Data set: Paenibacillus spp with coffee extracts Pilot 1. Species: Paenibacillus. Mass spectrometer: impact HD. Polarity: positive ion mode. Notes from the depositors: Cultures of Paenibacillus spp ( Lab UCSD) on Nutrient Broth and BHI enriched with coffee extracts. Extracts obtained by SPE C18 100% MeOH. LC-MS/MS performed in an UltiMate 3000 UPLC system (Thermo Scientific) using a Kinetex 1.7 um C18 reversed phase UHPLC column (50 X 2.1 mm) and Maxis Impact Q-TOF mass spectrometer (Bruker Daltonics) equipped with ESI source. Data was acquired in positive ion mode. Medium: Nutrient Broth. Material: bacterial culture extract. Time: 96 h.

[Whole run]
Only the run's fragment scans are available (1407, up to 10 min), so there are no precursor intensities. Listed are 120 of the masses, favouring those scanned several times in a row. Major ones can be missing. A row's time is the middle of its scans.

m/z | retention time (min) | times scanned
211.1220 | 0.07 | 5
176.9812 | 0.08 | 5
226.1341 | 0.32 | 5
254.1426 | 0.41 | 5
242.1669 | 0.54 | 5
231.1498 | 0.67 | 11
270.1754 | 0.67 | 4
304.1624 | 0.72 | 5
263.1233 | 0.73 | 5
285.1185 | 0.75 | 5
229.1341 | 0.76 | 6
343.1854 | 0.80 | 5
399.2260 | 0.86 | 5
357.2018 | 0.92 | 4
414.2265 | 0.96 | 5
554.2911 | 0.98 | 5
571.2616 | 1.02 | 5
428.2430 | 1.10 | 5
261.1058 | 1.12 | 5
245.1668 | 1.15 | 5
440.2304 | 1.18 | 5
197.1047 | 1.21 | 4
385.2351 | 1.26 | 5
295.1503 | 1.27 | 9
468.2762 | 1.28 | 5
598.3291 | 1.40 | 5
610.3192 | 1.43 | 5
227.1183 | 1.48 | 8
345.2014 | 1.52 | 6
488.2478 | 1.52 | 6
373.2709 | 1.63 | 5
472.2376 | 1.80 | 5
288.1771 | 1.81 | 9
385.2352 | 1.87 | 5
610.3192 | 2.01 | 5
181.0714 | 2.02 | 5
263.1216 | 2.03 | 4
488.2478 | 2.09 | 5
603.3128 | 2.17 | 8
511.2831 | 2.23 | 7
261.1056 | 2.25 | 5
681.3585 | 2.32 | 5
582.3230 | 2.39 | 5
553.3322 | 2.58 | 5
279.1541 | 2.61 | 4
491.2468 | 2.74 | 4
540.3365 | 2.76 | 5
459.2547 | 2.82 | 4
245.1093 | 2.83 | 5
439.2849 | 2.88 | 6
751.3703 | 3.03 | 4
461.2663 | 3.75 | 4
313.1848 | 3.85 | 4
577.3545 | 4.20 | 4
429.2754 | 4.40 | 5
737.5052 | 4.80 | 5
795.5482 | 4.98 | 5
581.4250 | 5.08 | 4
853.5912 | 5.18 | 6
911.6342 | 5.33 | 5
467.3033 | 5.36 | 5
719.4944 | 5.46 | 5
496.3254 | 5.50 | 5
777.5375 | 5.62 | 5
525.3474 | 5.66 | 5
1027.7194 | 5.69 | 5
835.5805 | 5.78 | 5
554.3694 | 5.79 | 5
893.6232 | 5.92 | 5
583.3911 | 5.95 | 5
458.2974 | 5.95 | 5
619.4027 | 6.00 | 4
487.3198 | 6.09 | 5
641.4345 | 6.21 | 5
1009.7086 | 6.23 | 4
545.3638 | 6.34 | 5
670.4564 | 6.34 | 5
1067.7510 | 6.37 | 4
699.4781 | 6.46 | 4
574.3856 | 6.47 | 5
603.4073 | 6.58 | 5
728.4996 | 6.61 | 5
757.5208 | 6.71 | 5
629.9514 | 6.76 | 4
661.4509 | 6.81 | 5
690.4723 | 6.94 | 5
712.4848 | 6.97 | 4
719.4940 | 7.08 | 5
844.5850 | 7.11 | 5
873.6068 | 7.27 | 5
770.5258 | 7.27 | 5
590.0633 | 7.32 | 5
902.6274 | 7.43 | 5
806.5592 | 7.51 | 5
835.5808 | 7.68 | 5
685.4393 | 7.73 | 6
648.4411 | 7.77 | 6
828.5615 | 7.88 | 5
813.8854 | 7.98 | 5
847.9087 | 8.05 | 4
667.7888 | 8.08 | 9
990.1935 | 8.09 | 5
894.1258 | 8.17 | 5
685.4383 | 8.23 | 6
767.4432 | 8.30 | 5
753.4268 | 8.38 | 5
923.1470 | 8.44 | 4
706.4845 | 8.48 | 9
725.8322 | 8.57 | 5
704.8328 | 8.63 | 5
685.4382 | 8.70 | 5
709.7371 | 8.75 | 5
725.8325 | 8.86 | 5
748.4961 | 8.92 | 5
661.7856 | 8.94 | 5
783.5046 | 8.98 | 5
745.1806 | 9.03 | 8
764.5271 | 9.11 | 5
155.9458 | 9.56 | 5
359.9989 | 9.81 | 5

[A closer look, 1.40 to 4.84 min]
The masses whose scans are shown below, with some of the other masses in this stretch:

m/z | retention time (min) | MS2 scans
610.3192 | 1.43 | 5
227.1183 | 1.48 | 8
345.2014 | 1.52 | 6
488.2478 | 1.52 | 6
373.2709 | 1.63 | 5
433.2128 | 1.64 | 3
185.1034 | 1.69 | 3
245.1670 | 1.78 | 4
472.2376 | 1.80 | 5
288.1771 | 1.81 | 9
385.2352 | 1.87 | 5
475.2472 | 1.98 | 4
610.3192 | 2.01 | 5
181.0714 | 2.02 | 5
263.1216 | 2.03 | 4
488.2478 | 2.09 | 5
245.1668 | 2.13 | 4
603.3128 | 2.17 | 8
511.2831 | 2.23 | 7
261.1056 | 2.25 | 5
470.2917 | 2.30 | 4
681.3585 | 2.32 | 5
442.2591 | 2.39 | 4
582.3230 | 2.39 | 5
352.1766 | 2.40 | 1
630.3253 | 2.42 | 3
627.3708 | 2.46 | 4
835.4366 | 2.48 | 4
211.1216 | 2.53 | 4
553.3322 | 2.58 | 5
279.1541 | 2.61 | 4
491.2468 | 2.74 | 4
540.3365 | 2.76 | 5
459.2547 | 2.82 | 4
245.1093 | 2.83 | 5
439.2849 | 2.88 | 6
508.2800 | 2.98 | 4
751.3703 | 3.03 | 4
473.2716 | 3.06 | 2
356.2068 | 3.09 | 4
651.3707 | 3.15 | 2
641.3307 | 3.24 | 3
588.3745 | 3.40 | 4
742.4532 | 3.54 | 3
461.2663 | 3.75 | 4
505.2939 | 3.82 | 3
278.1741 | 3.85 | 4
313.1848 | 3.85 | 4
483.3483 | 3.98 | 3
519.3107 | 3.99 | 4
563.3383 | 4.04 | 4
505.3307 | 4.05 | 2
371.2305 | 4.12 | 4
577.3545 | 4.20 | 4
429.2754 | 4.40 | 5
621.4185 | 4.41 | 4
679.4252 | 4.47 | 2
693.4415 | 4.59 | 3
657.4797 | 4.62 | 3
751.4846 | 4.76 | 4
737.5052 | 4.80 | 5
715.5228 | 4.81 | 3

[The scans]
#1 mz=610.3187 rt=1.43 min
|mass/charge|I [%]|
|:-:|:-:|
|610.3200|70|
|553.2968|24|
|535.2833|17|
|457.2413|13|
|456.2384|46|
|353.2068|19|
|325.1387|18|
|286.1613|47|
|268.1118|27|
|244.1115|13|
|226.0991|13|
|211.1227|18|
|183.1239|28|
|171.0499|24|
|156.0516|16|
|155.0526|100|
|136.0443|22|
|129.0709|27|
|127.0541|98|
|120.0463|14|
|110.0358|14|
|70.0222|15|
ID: Losses from the precursor: C2H5NO2 to 535.2833. Fragments with one fitting formula: 127.0541 C10H7+.

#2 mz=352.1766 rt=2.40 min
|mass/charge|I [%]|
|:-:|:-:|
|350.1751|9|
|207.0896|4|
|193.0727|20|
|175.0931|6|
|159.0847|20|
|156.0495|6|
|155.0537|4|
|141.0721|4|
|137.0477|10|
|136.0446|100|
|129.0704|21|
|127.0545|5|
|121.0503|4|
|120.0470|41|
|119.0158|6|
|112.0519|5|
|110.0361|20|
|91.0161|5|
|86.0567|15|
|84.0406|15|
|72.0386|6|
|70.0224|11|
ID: Fragments with one fitting formula: 129.0704 C10H9+, 127.0545 C10H7+.

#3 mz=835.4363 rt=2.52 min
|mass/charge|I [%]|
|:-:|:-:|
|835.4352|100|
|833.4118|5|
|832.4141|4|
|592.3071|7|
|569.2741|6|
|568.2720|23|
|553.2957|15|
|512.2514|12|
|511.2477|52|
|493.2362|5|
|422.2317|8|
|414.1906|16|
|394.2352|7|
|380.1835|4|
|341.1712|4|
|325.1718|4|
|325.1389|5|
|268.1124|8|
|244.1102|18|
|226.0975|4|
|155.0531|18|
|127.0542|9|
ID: Fragments with one fitting formula: 127.0542 C10H7+.

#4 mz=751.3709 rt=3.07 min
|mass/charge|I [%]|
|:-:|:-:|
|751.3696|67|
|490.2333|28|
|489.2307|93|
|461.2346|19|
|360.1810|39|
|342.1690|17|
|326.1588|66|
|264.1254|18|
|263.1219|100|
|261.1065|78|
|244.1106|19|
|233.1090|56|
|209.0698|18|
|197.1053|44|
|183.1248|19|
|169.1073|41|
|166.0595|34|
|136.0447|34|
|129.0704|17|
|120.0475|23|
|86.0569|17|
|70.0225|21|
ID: Fragments with one fitting formula: 129.0704 C10H9+.

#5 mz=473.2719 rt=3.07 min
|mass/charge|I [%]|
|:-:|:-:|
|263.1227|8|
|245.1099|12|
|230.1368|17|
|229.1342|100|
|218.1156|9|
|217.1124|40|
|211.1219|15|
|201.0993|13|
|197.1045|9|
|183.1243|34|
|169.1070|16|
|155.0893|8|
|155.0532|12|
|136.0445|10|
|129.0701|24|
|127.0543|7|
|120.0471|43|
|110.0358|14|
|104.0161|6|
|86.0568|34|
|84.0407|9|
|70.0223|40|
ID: Fragments with one fitting formula: 129.0701 C10H9+, 127.0543 C10H7+.

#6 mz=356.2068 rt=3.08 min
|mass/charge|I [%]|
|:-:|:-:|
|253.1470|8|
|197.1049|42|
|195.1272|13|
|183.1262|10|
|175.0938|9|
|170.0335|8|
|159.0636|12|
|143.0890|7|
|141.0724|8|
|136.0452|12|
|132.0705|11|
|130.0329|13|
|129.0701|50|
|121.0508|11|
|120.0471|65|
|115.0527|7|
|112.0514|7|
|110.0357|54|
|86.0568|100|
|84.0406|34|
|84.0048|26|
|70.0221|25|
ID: Fragments with one fitting formula: 129.0701 C10H9+.

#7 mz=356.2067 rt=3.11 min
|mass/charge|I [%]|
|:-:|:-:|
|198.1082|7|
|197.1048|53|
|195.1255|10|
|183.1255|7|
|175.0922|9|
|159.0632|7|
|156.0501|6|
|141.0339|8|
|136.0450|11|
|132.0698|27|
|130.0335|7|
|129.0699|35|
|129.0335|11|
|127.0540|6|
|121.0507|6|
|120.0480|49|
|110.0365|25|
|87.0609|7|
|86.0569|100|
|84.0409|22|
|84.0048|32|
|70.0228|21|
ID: Fragments with one fitting formula: 129.0699 C10H9+, 127.0540 C10H7+.

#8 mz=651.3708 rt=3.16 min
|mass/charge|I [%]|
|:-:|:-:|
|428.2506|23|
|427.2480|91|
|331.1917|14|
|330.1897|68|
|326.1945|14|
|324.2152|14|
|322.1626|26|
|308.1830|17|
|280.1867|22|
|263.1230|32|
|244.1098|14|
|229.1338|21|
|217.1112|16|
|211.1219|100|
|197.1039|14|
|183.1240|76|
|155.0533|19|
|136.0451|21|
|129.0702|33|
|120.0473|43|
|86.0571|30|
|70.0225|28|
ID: Fragments with one fitting formula: 129.0702 C10H9+.

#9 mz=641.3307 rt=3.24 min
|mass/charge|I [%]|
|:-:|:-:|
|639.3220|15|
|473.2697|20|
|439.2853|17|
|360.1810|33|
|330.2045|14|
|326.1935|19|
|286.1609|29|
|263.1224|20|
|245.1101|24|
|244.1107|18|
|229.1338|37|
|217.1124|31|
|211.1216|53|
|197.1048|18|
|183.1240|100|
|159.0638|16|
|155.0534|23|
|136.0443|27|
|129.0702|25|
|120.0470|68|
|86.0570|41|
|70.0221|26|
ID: Fragments with one fitting formula: 129.0702 C10H9+.

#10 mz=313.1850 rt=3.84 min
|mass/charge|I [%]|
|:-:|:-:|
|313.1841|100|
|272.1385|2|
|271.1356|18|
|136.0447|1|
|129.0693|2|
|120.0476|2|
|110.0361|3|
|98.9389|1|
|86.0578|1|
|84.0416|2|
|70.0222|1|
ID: Tentative formulas, best first: C17H29O3S+ 0.16.

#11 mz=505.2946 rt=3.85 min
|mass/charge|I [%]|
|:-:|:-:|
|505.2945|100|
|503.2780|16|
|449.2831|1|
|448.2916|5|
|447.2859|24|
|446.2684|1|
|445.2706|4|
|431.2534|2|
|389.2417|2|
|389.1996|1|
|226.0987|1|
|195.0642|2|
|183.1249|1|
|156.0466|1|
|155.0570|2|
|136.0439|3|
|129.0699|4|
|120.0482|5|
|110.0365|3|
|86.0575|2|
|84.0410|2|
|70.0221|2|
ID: Losses from the precursor: C2H4O2 to 445.2706. Fragments with one fitting formula: 129.0699 C10H9+.

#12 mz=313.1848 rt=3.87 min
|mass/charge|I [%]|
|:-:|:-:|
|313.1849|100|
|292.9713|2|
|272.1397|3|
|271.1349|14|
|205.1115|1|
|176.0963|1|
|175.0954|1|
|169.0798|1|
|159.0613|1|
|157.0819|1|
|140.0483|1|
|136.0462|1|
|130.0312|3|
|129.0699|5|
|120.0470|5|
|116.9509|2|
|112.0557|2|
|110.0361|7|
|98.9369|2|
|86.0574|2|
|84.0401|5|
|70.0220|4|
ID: No confident match or formula.

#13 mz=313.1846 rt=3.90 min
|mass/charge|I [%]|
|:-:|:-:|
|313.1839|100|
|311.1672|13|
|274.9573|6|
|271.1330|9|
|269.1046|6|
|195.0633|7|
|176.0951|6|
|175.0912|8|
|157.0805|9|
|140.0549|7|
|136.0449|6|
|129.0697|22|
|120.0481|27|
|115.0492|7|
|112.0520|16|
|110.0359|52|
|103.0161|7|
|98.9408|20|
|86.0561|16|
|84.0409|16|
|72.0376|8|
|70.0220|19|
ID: No annotation.

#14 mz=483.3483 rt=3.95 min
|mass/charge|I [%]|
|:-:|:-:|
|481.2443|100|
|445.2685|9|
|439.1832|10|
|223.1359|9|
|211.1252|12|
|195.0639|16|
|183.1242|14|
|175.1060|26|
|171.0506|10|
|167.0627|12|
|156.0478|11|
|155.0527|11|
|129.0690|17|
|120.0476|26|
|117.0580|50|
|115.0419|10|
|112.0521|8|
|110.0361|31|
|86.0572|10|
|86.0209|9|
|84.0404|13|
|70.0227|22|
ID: Best ion formula, uncertain: C31H47O4+. This scan alone may not settle the call. Much of the strong signal is not assigned to this ion.

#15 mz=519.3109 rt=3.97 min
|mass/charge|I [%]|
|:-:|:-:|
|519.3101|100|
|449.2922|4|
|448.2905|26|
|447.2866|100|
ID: C31H44NaO5+; most likely C31H44O5 as [M+Na]+. No structure assigned. Class: Prenol lipids. This scan alone may not settle the call.
Peak formulas, by exact mass: 519.3101: C31H44NaO5+ precursor; 447.2866: C28H40NaO3+

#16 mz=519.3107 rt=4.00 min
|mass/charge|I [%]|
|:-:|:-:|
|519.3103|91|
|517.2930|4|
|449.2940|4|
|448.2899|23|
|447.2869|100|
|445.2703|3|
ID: C31H44NaO5+; most likely C31H44O5 as [M+Na]+. No structure assigned. Class: Prenol lipids. This scan alone may not settle the call.
Peak formulas, by exact mass: 519.3103: C31H44NaO5+ precursor; 447.2869: C28H40NaO3+

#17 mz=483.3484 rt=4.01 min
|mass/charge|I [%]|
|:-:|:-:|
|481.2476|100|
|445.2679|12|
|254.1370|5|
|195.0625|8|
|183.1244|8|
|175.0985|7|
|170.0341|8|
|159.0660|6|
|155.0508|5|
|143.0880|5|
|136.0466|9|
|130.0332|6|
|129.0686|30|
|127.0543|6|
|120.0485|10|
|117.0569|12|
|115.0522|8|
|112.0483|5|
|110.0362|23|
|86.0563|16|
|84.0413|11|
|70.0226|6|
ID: Best ion formula, uncertain: C31H47O4+. This scan alone may not settle the call.

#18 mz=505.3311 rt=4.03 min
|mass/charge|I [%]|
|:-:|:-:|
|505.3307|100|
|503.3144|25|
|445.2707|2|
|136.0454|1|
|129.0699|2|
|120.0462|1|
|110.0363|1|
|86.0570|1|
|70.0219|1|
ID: Best ion formula, uncertain: C31H46NaO4+. Another ion of the same compound would help confirm this.

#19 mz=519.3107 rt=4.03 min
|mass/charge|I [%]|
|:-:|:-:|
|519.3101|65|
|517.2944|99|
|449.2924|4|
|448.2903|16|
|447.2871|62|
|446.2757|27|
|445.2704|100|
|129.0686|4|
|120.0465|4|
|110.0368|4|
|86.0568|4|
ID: C31H44NaO5+; most likely C31H44O5 as [M+Na]+. No structure assigned. Class: Prenol lipids.
Peak formulas, by exact mass: 519.3101: C31H44NaO5+ precursor; 445.2704: C28H38NaO3+

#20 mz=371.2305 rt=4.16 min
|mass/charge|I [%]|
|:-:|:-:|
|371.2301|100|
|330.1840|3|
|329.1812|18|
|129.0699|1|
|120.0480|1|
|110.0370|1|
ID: Fragments with one fitting formula: 129.0699 C10H9+. Tentative formulas, best first: C17H31N4O5+ 0.08.

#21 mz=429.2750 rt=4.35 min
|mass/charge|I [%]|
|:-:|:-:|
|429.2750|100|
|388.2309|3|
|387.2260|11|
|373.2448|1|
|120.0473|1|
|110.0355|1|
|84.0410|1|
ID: Best ion formula, uncertain: C25H37N2O4+.
Peak formulas, by exact mass: 429.2750: C25H37N2O4+ precursor; 387.2260: C22H31N2O4+

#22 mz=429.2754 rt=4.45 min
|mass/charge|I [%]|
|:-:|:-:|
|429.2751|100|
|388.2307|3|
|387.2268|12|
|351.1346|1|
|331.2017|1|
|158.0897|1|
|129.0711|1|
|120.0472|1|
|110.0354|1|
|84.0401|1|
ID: Losses from the precursor: C3H6 to 387.2268. Tentative formulas, best first: C25H37N2O4+ 0.20.

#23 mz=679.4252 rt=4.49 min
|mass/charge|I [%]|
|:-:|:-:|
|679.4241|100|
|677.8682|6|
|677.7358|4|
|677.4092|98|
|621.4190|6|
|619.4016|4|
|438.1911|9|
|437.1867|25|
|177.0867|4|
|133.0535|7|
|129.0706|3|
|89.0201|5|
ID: Best ion formula, uncertain: C32H64NaO13+.

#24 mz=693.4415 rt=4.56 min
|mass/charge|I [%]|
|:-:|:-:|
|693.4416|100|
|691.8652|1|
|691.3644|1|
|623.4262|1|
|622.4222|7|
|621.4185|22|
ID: Likely CCCCCCCCCCOCCOCCOCCOCCOCCOCCOCCOCCOCCOCCOCCC(=O)O or a close isomer (C33H66O13, [M+Na]+).

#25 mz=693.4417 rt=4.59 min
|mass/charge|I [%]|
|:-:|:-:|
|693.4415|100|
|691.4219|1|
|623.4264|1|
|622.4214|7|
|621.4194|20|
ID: Likely CCCCCCCCCCOCCOCCOCCOCCOCCOCCOCCOCCOCCOCCOCCC(=O)O or a close isomer (C33H66O13, [M+Na]+).

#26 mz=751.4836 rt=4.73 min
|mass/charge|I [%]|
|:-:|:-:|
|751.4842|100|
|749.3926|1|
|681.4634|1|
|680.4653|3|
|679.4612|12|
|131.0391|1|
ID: Tentative formulas, best first: C42H73O7P2+ 0.12.

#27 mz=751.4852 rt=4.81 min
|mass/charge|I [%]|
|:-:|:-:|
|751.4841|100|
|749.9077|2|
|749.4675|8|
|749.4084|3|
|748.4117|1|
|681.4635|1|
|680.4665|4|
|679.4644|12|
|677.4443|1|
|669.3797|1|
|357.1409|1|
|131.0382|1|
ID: Tentative formulas, best first: C42H73O7P2+ 0.23.

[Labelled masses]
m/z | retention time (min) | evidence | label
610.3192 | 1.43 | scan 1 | no label
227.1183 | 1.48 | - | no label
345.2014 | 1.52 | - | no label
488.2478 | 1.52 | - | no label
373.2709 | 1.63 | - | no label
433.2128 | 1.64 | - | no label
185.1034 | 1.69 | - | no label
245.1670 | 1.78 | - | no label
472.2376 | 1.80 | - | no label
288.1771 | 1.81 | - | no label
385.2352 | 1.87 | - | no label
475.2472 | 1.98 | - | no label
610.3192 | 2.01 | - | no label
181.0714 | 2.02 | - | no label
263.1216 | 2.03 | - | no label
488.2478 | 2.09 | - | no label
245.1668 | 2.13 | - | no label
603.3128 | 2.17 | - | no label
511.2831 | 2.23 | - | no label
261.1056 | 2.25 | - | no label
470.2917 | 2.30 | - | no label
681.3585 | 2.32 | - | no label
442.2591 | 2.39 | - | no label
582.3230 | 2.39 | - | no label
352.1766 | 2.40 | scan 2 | no label
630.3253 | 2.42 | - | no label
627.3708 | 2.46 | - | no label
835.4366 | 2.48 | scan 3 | no label
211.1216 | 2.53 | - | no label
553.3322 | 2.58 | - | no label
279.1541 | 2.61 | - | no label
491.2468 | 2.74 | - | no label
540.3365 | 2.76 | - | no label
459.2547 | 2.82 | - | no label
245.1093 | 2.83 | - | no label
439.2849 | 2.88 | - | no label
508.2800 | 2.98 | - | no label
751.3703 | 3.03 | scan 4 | no label
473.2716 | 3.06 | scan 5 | no label
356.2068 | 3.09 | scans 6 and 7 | no label
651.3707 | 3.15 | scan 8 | no label
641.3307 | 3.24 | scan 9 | no label
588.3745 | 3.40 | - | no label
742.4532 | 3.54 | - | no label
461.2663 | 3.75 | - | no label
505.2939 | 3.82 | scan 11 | no label
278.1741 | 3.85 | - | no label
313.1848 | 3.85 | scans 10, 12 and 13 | no label
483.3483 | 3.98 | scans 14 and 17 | tentatively C31H47O4+ (the spectrum may be mixed)
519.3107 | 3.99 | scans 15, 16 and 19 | probably C31H44O5 [M+Na]+
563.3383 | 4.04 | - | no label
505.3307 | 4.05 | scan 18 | tentatively C31H46NaO4+
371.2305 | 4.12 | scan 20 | no label
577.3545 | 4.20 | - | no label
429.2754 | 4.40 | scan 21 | tentatively C25H37N2O4+
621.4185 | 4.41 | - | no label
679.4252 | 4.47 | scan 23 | tentatively C32H64NaO13+
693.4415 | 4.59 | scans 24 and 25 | likely CCCCCCCCCCOCCOCCOCCOCCOCCOCCOCCOCCOCCOCCOCCC(=O)O or an isomer, C33H66O13 [M+Na]+, usually a lab contaminant
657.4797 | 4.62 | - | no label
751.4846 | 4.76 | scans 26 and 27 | no label
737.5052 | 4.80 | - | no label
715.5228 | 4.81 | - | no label